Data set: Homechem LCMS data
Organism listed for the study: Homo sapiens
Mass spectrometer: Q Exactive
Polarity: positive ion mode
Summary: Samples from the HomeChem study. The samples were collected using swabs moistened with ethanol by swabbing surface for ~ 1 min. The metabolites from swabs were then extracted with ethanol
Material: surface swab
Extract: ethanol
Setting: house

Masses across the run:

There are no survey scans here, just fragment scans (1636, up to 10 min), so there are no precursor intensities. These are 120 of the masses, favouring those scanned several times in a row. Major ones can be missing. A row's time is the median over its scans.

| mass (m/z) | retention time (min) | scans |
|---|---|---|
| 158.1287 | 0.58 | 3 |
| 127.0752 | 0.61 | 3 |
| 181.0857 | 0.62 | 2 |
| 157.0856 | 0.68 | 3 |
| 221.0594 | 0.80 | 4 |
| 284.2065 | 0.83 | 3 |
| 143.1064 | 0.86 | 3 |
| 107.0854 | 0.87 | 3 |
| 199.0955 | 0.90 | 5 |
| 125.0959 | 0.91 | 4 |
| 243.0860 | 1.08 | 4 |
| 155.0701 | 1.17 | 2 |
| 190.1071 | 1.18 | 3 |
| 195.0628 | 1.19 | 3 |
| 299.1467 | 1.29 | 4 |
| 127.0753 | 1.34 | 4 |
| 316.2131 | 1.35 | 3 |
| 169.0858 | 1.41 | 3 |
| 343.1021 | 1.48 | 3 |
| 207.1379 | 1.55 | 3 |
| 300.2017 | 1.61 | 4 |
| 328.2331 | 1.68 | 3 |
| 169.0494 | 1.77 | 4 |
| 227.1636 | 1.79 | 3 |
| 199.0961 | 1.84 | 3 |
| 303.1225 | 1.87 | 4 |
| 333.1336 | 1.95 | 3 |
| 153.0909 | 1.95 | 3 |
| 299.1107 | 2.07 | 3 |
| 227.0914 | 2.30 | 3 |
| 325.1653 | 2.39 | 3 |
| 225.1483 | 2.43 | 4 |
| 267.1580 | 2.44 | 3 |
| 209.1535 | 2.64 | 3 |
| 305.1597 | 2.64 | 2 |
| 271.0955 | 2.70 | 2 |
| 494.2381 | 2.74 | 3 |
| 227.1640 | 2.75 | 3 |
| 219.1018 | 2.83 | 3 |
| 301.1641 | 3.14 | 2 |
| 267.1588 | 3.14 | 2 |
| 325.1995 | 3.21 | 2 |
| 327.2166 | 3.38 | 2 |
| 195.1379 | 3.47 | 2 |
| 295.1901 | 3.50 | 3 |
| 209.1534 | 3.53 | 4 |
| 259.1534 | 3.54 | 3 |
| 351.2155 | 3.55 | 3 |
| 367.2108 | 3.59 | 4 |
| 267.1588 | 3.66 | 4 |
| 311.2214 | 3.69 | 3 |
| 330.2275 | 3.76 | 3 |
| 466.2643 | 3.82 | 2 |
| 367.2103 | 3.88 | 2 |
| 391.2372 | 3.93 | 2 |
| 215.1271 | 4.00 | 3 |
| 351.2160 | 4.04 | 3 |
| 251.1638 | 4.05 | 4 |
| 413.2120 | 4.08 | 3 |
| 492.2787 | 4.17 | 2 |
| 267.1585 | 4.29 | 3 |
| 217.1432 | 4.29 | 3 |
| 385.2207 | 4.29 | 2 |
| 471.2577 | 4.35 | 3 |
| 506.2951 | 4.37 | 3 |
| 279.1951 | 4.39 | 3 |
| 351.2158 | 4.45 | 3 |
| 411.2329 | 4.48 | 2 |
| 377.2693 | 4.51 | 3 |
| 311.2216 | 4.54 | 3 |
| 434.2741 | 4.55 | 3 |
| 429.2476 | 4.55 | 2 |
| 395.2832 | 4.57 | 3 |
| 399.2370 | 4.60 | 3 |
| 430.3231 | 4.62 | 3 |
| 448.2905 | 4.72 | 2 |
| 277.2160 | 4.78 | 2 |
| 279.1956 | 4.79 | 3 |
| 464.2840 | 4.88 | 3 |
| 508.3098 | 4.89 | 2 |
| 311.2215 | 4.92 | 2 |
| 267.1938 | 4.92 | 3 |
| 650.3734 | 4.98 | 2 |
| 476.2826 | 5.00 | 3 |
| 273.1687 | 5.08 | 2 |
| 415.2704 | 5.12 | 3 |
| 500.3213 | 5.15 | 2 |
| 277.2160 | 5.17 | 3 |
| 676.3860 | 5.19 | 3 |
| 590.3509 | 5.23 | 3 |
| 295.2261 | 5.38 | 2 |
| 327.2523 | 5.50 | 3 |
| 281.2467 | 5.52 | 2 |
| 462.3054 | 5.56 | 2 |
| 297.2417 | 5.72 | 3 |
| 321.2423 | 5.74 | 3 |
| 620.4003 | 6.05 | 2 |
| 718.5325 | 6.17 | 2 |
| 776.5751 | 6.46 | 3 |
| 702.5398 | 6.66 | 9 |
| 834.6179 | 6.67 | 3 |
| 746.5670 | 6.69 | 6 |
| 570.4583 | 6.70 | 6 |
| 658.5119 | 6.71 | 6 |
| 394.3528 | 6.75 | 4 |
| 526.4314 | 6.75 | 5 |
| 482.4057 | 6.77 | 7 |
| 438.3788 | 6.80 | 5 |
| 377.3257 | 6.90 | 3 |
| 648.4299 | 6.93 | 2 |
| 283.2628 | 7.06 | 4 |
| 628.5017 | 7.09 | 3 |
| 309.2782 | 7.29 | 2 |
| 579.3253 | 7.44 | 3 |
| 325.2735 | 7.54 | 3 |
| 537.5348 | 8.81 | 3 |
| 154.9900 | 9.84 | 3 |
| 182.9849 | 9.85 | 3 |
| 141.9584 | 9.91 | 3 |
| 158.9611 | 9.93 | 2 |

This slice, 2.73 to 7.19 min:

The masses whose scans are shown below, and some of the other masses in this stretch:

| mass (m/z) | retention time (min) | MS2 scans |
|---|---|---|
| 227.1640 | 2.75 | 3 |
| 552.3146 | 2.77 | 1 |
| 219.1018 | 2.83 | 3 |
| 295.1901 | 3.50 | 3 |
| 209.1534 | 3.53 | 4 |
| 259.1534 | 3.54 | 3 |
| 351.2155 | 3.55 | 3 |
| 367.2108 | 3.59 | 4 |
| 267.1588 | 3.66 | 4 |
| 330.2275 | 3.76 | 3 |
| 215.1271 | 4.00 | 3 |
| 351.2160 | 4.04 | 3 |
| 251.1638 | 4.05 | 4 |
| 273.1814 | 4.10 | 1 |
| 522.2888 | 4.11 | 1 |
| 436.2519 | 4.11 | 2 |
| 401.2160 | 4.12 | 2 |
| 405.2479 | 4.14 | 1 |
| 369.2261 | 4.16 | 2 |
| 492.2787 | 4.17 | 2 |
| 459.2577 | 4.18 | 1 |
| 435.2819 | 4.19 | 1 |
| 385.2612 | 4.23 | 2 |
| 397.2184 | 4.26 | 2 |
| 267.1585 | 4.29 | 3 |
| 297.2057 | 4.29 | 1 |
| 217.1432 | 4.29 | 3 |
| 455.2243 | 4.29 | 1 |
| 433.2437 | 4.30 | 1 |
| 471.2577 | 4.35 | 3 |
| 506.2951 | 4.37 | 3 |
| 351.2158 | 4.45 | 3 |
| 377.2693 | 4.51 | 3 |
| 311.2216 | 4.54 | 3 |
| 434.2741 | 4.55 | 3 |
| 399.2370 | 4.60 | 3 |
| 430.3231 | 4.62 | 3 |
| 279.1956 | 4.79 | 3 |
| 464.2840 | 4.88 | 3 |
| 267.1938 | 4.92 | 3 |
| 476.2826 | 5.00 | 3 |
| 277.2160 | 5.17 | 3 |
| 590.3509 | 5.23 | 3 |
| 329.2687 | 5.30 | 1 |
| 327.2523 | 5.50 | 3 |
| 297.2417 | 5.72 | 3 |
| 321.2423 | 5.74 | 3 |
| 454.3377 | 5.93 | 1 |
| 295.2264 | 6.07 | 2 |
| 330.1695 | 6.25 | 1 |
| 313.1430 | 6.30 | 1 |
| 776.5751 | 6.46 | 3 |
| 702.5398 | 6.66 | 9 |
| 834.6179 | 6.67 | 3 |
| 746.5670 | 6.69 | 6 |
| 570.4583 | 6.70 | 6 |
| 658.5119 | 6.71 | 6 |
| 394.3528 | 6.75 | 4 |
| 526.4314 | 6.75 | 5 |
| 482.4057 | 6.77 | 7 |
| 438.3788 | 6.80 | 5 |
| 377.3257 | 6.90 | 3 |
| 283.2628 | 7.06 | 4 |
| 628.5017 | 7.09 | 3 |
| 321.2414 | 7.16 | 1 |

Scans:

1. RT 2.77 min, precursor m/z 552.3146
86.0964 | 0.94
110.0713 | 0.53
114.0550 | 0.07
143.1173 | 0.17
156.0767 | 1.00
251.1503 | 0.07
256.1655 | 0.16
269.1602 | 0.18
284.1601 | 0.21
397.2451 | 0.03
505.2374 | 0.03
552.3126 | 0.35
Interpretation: Ion C25H42N7O7+, likely [M+H]+ of C25H41N7O7; structure open. Class: Polypeptides.
Assigned peaks: 552.3126 = C25H42N7O7+ (precursor); 256.1655 = C12H22N3O3+; 251.1503 = C12H19N4O2+; 156.0767 = C6H10N3O2+; 143.1173 = C7H15N2O+; 114.0550 = C5H8NO2+; 110.0713 = C5H8N3+; 86.0964 = C5H12N+

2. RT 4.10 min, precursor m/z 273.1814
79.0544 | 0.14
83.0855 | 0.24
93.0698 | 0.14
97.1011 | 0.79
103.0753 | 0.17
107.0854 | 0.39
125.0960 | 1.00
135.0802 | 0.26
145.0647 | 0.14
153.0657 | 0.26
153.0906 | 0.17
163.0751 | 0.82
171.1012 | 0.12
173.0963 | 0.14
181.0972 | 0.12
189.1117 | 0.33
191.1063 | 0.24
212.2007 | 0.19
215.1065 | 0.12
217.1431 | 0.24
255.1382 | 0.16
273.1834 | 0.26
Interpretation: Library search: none. Candidate ion formulas, none certain: C13H25N2O4+ 0.68. The first would be C13H24N2O4 as [M+H]+. If C13H25N2O4+: assigned ions: 217.1431 C11H21O4+, 191.1063 C12H15O2+, 189.1117 C9H17O4+, 173.0963 C12H13O+, 171.1012 C9H15O3+, 163.0751 C10H11O2+, 153.0906 C9H13O2+, 145.0647 C10H9O+, 107.0854 C8H11+, 103.0753 C5H11O2+, 97.1011 C7H13+, 93.0698 C7H9+, 83.0855 C6H11+, 79.0544 C6H7+.

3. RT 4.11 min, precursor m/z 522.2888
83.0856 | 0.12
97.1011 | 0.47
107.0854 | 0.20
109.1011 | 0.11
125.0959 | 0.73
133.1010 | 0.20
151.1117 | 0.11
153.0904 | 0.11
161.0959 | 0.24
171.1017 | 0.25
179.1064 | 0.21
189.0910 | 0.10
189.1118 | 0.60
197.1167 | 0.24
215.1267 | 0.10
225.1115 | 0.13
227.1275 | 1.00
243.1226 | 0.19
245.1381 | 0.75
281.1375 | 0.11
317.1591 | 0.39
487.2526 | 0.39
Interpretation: Best ion formula, uncertain: C24H44NO11+.
Assigned peaks: 487.2526 = C24H39O10+ (H2O + NH3 lost); 317.1591 = C15H25O7+; 281.1375 = C15H21O5+; 245.1381 = C12H21O5+; 243.1226 = C12H19O5+; 227.1275 = C12H19O4+; 225.1115 = C12H17O4+; 215.1267 = C11H19O4+; 197.1167 = C11H17O3+; 189.1118 = C9H17O4+; 189.0910 = C12H13O2+; 179.1064 = C11H15O2+; 171.1017 = C9H15O3+; 161.0959 = C11H13O+; 153.0904 = C9H13O2+; 151.1117 = C10H15O+; 133.1010 = C10H13+; 109.1011 = C8H13+; 107.0854 = C8H11+; 97.1011 = C7H13+; 83.0856 = C6H11+

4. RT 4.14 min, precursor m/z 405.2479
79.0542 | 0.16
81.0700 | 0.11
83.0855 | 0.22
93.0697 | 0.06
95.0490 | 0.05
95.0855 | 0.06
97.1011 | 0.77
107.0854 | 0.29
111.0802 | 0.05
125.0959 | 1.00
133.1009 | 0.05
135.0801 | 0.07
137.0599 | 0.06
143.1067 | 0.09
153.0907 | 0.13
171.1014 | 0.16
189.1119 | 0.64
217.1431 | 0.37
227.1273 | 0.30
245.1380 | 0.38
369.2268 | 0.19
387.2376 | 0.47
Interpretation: Best ion formula, uncertain: C20H37O8+.
Assigned peaks: 387.2376 = C20H35O7+ (H2O lost); 369.2268 = C20H33O6+ (2 H2O lost); 245.1380 = C12H21O5+; 227.1273 = C12H19O4+; 217.1431 = C11H21O4+; 189.1119 = C9H17O4+; 171.1014 = C9H15O3+; 153.0907 = C9H13O2+; 143.1067 = C8H15O2+; 137.0599 = C8H9O2+; 133.1009 = C10H13+; 111.0802 = C7H11O+; 107.0854 = C8H11+; 97.1011 = C7H13+; 95.0855 = C7H11+; 95.0490 = C6H7O+; 93.0697 = C7H9+; 83.0855 = C6H11+; 81.0700 = C6H9+; 79.0542 = C6H7+

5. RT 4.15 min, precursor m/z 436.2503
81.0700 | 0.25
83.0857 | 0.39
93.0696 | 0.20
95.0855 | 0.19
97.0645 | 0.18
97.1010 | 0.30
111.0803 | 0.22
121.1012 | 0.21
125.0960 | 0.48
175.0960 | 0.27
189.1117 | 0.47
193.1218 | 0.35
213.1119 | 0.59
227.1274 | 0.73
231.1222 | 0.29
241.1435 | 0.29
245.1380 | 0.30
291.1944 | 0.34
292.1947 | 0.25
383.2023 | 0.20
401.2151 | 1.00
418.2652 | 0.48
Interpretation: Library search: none. Candidate ion formulas, none certain: C24H38NO4S+ 0.71. The first would be C24H37NO4S as [M+H]+. If C24H38NO4S+: fragment formulas: 401.2151 C24H33O3S+, 383.2023 C24H31O2S+, 292.1947 C14H30NO3S+, 291.1944 C18H27O3+, 241.1435 C13H21O4+, 227.1274 C12H19O4+, 213.1119 C11H17O4+, 193.1218 C12H17O2+, 189.1117 C9H17O4+, 175.0960 C8H15O4+, 121.1012 C9H13+, 111.0803 C7H11O+, 97.1010 C7H13+, 97.0645 C6H9O+, 95.0855 C7H11+, 93.0696 C7H9+, 83.0857 C6H11+, 81.0700 C6H9+.

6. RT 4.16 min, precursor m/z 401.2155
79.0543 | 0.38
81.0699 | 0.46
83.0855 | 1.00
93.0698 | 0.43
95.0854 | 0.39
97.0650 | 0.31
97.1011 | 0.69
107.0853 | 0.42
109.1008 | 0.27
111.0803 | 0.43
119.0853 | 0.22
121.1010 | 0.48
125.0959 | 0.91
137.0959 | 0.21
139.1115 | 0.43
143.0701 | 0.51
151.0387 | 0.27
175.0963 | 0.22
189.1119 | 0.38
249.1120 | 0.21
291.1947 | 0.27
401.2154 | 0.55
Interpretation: Ion C20H33O8+, likely [M+H]+ of C20H32O8; structure open. This scan alone may not settle the call.
Assigned peaks: 401.2154 = C20H33O8+ (precursor); 291.1947 = C18H27O3+; 189.1119 = C9H17O4+; 175.0963 = C8H15O4+; 151.0387 = C8H7O3+; 143.0701 = C7H11O3+; 139.1115 = C9H15O+; 137.0959 = C9H13O+; 121.1010 = C9H13+; 119.0853 = C9H11+; 111.0803 = C7H11O+; 109.1008 = C8H13+; 107.0853 = C8H11+; 97.1011 = C7H13+; 97.0650 = C6H9O+; 95.0854 = C7H11+; 93.0698 = C7H9+; 83.0855 = C6H11+; 81.0699 = C6H9+; 79.0543 = C6H7+
Chance of each structure for C20H32O8 [M+H]+: (AA-BD)2 cylic, O=C1CCCCC(=O)OCCCCOC(=O)CCCCC(=O)OCCCCO1 36%; none of these 64%

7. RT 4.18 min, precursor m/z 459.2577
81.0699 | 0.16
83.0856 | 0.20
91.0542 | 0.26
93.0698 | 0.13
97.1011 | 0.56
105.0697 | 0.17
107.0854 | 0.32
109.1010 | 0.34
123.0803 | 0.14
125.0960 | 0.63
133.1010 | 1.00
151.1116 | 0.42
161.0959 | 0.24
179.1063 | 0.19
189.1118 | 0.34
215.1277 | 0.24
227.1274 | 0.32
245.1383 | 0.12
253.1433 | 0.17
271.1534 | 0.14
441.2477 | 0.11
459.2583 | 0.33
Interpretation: Best ion formula, uncertain: C23H39O9+.
Assigned peaks: 459.2583 = C23H39O9+ (precursor); 441.2477 = C23H37O8+ (H2O lost); 271.1534 = C14H23O5+; 253.1433 = C14H21O4+; 245.1383 = C12H21O5+; 227.1274 = C12H19O4+; 215.1277 = C11H19O4+; 189.1118 = C9H17O4+; 179.1063 = C11H15O2+; 161.0959 = C11H13O+; 151.1116 = C10H15O+; 133.1010 = C10H13+; 109.1010 = C8H13+; 107.0854 = C8H11+; 105.0697 = C8H9+; 97.1011 = C7H13+; 93.0698 = C7H9+; 91.0542 = C7H7+; 83.0856 = C6H11+; 81.0699 = C6H9+

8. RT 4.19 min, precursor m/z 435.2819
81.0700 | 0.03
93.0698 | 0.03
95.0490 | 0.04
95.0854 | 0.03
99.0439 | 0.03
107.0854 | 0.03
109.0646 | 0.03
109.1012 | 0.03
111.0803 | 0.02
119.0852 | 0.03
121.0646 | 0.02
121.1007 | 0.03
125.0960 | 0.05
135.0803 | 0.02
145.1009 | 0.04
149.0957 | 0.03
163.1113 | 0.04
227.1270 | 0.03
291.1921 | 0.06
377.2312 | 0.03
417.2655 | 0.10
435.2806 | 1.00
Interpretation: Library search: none. Formula: undetermined. Fragments with one fitting formula: 145.1009 C11H13+, 121.1007 C9H13+, 121.0646 C8H9O+, 119.0852 C9H11+, 111.0803 C7H11O+, 109.1012 C8H13+, 109.0646 C7H9O+, 107.0854 C8H11+, 99.0439 C5H7O2+, 95.0854 C7H11+, 95.0490 C6H7O+, 93.0698 C7H9+, 81.0700 C6H9+.

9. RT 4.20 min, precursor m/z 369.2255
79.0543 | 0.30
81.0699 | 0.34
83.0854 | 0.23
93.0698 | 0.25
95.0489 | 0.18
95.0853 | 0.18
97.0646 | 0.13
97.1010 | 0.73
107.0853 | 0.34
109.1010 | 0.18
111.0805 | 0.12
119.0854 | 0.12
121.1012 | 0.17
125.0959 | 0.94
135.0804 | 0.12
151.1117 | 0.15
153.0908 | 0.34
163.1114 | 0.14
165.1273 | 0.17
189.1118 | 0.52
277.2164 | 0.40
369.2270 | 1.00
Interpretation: Ion C20H33O6+, likely [M+H]+ of C20H32O6; structure open.
Assigned peaks: 369.2270 = C20H33O6+ (precursor); 277.2164 = C18H29O2+ (C2H4O4 lost); 189.1118 = C9H17O4+; 165.1273 = C11H17O+; 163.1114 = C11H15O+; 153.0908 = C9H13O2+; 151.1117 = C10H15O+; 121.1012 = C9H13+; 119.0854 = C9H11+; 111.0805 = C7H11O+; 109.1010 = C8H13+; 107.0853 = C8H11+; 97.1010 = C7H13+; 97.0646 = C6H9O+; 95.0853 = C7H11+; 95.0489 = C6H7O+; 93.0698 = C7H9+; 83.0854 = C6H11+; 81.0699 = C6H9+; 79.0543 = C6H7+

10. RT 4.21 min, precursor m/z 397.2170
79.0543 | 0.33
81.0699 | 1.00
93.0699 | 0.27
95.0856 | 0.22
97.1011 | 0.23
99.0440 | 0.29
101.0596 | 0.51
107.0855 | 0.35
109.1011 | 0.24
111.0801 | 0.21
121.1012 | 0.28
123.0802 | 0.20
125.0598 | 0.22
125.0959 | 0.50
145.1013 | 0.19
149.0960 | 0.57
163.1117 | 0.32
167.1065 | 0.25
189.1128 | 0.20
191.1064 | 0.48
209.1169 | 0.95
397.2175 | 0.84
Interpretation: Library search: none. Candidate ion formulas, none certain: C16H33N2O9+ 0.29. Fragments with one fitting formula: 163.1117 C11H15O+, 149.0960 C10H13O+, 145.1013 C11H13+, 125.0598 C7H9O2+, 121.1012 C9H13+, 109.1011 C8H13+, 107.0855 C8H11+, 101.0596 C5H9O2+, 99.0440 C5H7O2+, 97.1011 C7H13+, 95.0856 C7H11+, 93.0699 C7H9+, 81.0699 C6H9+, 79.0543 C6H7+.

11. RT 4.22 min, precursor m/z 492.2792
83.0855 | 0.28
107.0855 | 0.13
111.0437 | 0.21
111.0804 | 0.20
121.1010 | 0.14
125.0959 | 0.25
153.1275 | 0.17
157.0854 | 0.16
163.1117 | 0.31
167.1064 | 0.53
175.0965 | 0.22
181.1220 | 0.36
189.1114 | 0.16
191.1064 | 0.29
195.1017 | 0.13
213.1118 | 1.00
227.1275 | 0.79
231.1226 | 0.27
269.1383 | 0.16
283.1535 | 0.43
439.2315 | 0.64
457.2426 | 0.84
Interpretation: Best ion formula, uncertain: C23H42NO10+.
Assigned peaks: 457.2426 = C23H37O9+ (H2O + NH3 lost); 439.2315 = C23H35O8+ (2 H2O + NH3 lost); 283.1535 = C15H23O5+; 269.1383 = C14H21O5+; 231.1226 = C11H19O5+; 227.1275 = C12H19O4+; 213.1118 = C11H17O4+; 195.1017 = C11H15O3+; 191.1064 = C12H15O2+; 189.1114 = C9H17O4+; 181.1220 = C11H17O2+; 175.0965 = C8H15O4+; 167.1064 = C10H15O2+; 163.1117 = C11H15O+; 157.0854 = C8H13O3+; 153.1275 = C10H17O+; 121.1010 = C9H13+; 111.0804 = C7H11O+; 111.0437 = C6H7O2+; 107.0855 = C8H11+; 83.0855 = C6H11+

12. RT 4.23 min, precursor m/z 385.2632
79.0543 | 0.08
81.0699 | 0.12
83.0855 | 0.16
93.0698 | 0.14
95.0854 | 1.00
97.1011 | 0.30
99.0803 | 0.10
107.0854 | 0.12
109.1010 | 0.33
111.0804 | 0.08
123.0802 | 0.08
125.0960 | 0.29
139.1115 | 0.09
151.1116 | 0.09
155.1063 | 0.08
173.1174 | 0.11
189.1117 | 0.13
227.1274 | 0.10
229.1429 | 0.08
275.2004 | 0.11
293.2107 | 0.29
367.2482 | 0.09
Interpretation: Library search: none. Formula: undetermined. Fragments with one fitting formula: 173.1174 C9H17O3+, 151.1116 C10H15O+, 139.1115 C9H15O+, 111.0804 C7H11O+, 109.1010 C8H13+, 107.0854 C8H11+, 99.0803 C6H11O+, 97.1011 C7H13+, 95.0854 C7H11+, 93.0698 C7H9+, 83.0855 C6H11+, 81.0699 C6H9+, 79.0543 C6H7+.

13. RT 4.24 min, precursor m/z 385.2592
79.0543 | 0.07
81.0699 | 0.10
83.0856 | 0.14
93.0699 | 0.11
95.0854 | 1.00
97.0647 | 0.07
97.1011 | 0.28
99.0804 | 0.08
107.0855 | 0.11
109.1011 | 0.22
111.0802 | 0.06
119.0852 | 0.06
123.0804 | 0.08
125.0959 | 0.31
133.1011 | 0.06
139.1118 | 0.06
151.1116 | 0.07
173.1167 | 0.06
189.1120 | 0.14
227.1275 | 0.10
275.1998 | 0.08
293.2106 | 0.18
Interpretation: Best ion formula, uncertain: C21H37O6+.
Assigned peaks: 293.2106 = C18H29O3+ (C3H8O3 lost); 275.1998 = C18H27O2+; 227.1275 = C12H19O4+; 189.1120 = C9H17O4+; 173.1167 = C9H17O3+; 151.1116 = C10H15O+; 139.1118 = C9H15O+; 133.1011 = C10H13+; 119.0852 = C9H11+; 111.0802 = C7H11O+; 109.1011 = C8H13+; 107.0855 = C8H11+; 99.0804 = C6H11O+; 97.1011 = C7H13+; 97.0647 = C6H9O+; 95.0854 = C7H11+; 93.0699 = C7H9+; 83.0856 = C6H11+; 81.0699 = C6H9+; 79.0543 = C6H7+

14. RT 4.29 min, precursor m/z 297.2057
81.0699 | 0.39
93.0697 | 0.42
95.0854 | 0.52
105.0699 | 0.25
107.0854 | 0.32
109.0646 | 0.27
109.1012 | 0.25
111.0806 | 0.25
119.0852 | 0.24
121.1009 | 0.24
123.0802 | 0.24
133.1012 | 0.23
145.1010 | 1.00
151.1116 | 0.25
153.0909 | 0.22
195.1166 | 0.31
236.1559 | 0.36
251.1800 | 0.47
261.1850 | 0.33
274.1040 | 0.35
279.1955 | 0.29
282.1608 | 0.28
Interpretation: Best ion formula, uncertain: C17H29O4+.
Assigned peaks: 279.1955 = C17H27O3+ (H2O lost); 261.1850 = C17H25O2+ (2 H2O lost); 195.1166 = C15H15+; 153.0909 = C9H13O2+; 151.1116 = C10H15O+; 145.1010 = C11H13+; 133.1012 = C10H13+; 121.1009 = C9H13+; 119.0852 = C9H11+; 111.0806 = C7H11O+; 109.1012 = C8H13+; 109.0646 = C7H9O+; 107.0854 = C8H11+; 105.0699 = C8H9+; 95.0854 = C7H11+; 93.0697 = C7H9+; 81.0699 = C6H9+

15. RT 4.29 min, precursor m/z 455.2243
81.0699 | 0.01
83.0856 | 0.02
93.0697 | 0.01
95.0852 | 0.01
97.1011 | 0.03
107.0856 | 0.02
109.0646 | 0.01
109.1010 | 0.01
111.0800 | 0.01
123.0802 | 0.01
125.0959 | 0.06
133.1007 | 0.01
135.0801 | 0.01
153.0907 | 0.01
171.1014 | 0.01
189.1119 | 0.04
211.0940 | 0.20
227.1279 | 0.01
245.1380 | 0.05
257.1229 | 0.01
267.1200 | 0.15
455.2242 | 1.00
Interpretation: Best ion formula, uncertain: C21H36NaO9+.
Assigned peaks: 455.2242 = C21H36NaO9+ (precursor); 267.1200 = C12H20NaO5+; 257.1229 = C9H21O8+; 245.1380 = C12H21O5+; 211.0940 = C9H16NaO4+; 189.1119 = C9H17O4+; 171.1014 = C9H15O3+; 133.1007 = C10H13+; 111.0800 = C7H11O+; 107.0856 = C8H11+; 97.1011 = C7H13+; 95.0852 = C7H11+; 93.0697 = C7H9+; 83.0856 = C6H11+

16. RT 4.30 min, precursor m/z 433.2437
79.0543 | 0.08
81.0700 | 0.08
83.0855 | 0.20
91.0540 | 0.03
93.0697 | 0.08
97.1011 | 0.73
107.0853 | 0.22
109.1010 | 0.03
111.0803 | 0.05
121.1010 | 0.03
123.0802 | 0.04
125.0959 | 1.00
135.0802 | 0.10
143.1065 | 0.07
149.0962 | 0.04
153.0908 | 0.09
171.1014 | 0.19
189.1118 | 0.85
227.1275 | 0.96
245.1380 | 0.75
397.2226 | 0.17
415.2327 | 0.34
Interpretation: Likely magnesium adduct ion: MgC18H39N3O5S+.

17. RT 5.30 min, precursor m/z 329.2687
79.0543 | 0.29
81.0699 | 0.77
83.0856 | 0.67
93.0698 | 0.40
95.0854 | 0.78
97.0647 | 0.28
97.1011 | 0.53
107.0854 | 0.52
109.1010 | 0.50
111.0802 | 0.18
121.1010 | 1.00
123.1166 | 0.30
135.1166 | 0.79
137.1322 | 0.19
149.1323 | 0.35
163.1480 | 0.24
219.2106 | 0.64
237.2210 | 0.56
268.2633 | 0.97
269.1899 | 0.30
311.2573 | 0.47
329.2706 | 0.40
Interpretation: Ion C19H37O4+, likely [M+H]+ of C19H36O4; structure open. Class: Glycerolipids.
Assigned peaks: 329.2706 = C19H37O4+ (precursor); 311.2573 = C19H35O3+ (H2O lost); 237.2210 = C16H29O+ (C3H8O3 lost); 219.2106 = C16H27+; 163.1480 = C12H19+; 149.1323 = C11H17+; 137.1322 = C10H17+; 135.1166 = C10H15+; 123.1166 = C9H15+; 121.1010 = C9H13+; 111.0802 = C7H11O+; 109.1010 = C8H13+; 107.0854 = C8H11+; 97.1011 = C7H13+; 97.0647 = C6H9O+; 95.0854 = C7H11+; 93.0698 = C7H9+; 83.0856 = C6H11+; 81.0699 = C6H9+; 79.0543 = C6H7+

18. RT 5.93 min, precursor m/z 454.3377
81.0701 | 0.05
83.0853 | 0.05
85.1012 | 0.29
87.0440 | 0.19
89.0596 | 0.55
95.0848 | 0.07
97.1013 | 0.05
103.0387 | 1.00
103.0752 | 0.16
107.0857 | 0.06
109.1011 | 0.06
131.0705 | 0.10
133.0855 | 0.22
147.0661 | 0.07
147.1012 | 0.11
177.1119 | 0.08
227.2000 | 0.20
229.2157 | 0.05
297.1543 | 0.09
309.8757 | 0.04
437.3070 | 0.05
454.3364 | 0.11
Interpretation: Ion C22H48NO8+, likely [M+NH4]+ of C22H44O8; structure open. Class: Carboxylic acids and derivatives.
Assigned peaks: 454.3364 = C22H48NO8+ (precursor); 297.1543 = C12H25O8+; 229.2157 = C14H29O2+; 227.2000 = C14H27O2+; 177.1119 = C8H17O4+; 147.1012 = C7H15O3+; 133.0855 = C6H13O3+; 131.0705 = C6H11O3+; 109.1011 = C8H13+; 107.0857 = C8H11+; 103.0752 = C5H11O2+; 103.0387 = C4H7O3+; 97.1013 = C7H13+; 95.0848 = C7H11+; 89.0596 = C4H9O2+; 87.0440 = C4H7O2+; 85.1012 = C6H13+; 83.0853 = C6H11+; 81.0701 = C6H9+
Chance of each structure for C22H44O8 [M+NH4]+: CCCCCCCCCCOCCOCCOCCOCCOCCOCC(=O)O 24%; none of these 76%

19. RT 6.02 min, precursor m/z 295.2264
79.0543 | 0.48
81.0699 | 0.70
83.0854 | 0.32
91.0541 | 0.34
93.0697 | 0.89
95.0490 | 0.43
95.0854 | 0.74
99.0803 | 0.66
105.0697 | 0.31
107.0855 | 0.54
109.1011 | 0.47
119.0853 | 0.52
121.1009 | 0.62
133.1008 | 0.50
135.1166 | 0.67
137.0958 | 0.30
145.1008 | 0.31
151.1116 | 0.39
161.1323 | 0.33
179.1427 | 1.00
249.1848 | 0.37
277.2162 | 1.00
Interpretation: Tentative: FA 18:3;O (C18H30O3, [M+H]+). (fatty acid).
Assigned peaks: 277.2162 = C18H29O2+ (H2O lost); 179.1427 = C12H19O+; 161.1323 = C12H17+; 151.1116 = C10H15O+; 145.1008 = C11H13+; 137.0958 = C9H13O+; 135.1166 = C10H15+; 133.1008 = C10H13+; 121.1009 = C9H13+; 119.0853 = C9H11+; 109.1011 = C8H13+; 107.0855 = C8H11+; 105.0697 = C8H9+; 99.0803 = C6H11O+; 95.0854 = C7H11+; 93.0697 = C7H9+; 91.0541 = C7H7+; 83.0854 = C6H11+; 81.0699 = C6H9+; 79.0543 = C6H7+

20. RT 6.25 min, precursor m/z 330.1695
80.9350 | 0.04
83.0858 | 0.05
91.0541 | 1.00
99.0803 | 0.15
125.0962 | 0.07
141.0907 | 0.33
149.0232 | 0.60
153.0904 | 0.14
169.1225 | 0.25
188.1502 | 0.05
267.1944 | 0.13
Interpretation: Ion formula C19H24NO4+; adduct and structure open. Class: Benzene and substituted derivatives.
Assigned peaks: 169.1225 = C10H17O2+; 153.0904 = C9H13O2+; 149.0232 = C8H5O3+; 141.0907 = C8H13O2+; 99.0803 = C6H11O+; 91.0541 = C7H7+; 83.0858 = C6H11+

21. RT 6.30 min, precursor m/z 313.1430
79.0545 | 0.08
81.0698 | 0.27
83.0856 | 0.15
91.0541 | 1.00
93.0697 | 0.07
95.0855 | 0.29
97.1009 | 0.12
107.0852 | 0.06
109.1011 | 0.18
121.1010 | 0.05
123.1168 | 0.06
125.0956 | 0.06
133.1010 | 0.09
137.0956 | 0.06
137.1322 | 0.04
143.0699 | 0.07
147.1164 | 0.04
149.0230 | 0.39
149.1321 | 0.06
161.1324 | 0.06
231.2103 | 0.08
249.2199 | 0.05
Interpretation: Tentatively Benzyl butyl phthalate, CCCCOC(=O)c1ccccc1C(=O)OCc1ccccc1 or a related isomer (C19H20O4, [M+H]+).
Assigned peaks: 161.1324 = C12H17+; 149.1321 = C11H17+; 149.0230 = C8H5O3+; 147.1164 = C11H15+; 143.0699 = C7H11O3+; 137.0956 = C9H13O+; 133.1010 = C10H13+; 123.1168 = C9H15+; 121.1010 = C9H13+; 109.1011 = C8H13+; 107.0852 = C8H11+; 97.1009 = C7H13+; 95.0855 = C7H11+; 93.0697 = C7H9+; 91.0541 = C7H7+; 83.0856 = C6H11+; 81.0698 = C6H9+; 79.0545 = C6H7+
Chance of each structure for C19H20O4 [M+H]+: Benzyl butyl phthalate, CCCCOC(=O)c1ccccc1C(=O)OCc1ccccc1 27%; none of these 73%

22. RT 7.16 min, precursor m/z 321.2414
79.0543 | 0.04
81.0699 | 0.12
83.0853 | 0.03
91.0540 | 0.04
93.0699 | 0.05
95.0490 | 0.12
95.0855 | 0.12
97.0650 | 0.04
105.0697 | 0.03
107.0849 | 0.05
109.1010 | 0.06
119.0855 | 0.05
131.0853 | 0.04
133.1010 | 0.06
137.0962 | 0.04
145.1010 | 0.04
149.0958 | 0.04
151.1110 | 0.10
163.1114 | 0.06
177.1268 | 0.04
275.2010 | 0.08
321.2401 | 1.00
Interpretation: Level 3: C20H32O3 | [M+H]+ | 5-(1,2,4a,5-tetramethyl-7-oxo-3,4,8,8a-tetrahydro-2H-naphthalen-1-yl)-3-methylpentanoic acid or isomer | CC1=CC(=O)CC2C1(C)CCC(C)C2(C)CCC(C)CC(=O)O.
Assigned peaks: 321.2401 = C20H33O3+ (precursor); 177.1268 = C12H17O+; 163.1114 = C11H15O+; 151.1110 = C10H15O+; 149.0958 = C10H13O+; 145.1010 = C11H13+; 137.0962 = C9H13O+; 133.1010 = C10H13+; 131.0853 = C10H11+; 119.0855 = C9H11+; 109.1010 = C8H13+; 107.0849 = C8H11+; 105.0697 = C8H9+; 97.0650 = C6H9O+; 95.0855 = C7H11+; 95.0490 = C6H7O+; 93.0699 = C7H9+; 91.0540 = C7H7+; 83.0853 = C6H11+; 81.0699 = C6H9+; 79.0543 = C6H7+

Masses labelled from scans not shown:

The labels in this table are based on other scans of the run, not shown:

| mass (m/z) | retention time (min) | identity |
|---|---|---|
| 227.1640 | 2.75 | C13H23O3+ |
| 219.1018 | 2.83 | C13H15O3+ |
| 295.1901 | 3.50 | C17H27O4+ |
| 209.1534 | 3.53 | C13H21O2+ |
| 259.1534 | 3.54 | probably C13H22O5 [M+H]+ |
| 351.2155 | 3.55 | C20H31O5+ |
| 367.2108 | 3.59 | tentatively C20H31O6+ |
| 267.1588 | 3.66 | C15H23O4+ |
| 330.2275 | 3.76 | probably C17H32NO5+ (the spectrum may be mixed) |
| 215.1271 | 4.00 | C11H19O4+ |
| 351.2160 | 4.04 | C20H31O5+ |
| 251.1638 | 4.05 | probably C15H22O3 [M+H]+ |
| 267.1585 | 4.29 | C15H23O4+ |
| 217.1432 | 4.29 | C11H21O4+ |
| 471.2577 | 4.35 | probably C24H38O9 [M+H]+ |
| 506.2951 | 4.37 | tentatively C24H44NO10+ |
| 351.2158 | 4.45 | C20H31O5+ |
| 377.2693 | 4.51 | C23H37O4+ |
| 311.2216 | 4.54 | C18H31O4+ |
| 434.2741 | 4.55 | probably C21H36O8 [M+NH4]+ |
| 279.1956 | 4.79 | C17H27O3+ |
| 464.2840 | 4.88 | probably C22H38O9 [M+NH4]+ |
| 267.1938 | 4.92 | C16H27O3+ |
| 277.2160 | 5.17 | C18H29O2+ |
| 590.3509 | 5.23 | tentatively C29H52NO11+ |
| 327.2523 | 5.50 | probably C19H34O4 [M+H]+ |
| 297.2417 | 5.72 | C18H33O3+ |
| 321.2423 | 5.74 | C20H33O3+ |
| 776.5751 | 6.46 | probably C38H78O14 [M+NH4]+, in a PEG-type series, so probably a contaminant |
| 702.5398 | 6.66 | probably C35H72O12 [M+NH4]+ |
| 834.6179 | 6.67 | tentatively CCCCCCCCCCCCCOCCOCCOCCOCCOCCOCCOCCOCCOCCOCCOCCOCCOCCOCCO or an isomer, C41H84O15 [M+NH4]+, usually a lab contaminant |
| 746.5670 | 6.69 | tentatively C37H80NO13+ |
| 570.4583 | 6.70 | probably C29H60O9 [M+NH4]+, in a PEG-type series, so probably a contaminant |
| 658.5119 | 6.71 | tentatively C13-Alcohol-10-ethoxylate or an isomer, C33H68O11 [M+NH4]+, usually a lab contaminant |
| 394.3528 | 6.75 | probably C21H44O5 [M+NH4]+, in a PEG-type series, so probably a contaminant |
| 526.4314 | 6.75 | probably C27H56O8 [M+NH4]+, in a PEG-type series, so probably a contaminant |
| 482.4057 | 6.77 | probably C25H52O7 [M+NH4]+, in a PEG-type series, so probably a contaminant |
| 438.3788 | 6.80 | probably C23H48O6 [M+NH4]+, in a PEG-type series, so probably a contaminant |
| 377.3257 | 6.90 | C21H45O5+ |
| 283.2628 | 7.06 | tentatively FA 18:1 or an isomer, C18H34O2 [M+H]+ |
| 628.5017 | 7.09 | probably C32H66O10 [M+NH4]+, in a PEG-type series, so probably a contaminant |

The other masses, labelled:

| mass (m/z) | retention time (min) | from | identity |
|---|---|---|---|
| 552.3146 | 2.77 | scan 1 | probably C25H41N7O7 [M+H]+ |
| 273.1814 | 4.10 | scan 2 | unassigned |
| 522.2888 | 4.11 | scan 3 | tentatively C24H44NO11+ |
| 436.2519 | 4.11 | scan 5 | unassigned |
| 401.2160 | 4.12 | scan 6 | probably C20H32O8 [M+H]+ |
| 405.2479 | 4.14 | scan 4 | tentatively C20H37O8+ |
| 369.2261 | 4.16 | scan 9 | probably C20H32O6 [M+H]+ |
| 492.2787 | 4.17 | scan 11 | tentatively C23H42NO10+ |
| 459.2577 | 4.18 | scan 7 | tentatively C23H39O9+ |
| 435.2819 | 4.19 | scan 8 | unassigned |
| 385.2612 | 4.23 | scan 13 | tentatively C21H37O6+ |
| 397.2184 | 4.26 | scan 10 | unassigned |
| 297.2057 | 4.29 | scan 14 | tentatively C17H29O4+ |
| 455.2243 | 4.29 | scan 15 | tentatively C21H36NaO9+ |
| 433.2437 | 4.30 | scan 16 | probably a magnesium adduct ion |
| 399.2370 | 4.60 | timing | probably [M+H-H2O]+ of the molecule that gives 434.2741 (C21H36O8) |
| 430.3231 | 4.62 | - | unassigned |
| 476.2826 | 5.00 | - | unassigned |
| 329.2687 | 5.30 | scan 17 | probably C19H36O4 [M+H]+ |
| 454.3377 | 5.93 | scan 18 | probably C22H44O8 [M+NH4]+ |
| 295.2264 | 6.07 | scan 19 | tentatively FA 18:3;O or an isomer, C18H30O3 [M+H]+ |
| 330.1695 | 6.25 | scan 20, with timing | probably [M+NH4]+ of the molecule that gives 313.1430 (tentatively Benzyl butyl phthalate or an isomer), usually a lab contaminant |
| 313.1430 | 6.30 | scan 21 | tentatively Benzyl butyl phthalate or an isomer, C19H20O4 [M+H]+, usually a lab contaminant |
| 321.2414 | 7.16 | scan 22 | tentatively 5-(1,2,4a,5-tetramethyl-7-oxo-3,4,8,8a-tetrahydro-2H-naphthalen-1-yl)-3-methylpentanoic acid or an isomer, C20H32O3 [M+H]+ |

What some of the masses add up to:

- At 4.55 min, 2 masses probably come from one molecule, C21H36O8: 434.2741 [M+NH4]+ and 399.2370 [M+H-H2O]+.
- At 6.30 min, 2 masses probably come from one molecule, tentatively Benzyl butyl phthalate or an isomer (C19H20O4), usually a lab contaminant: 313.1430 [M+H]+ and 330.1695 [M+NH4]+.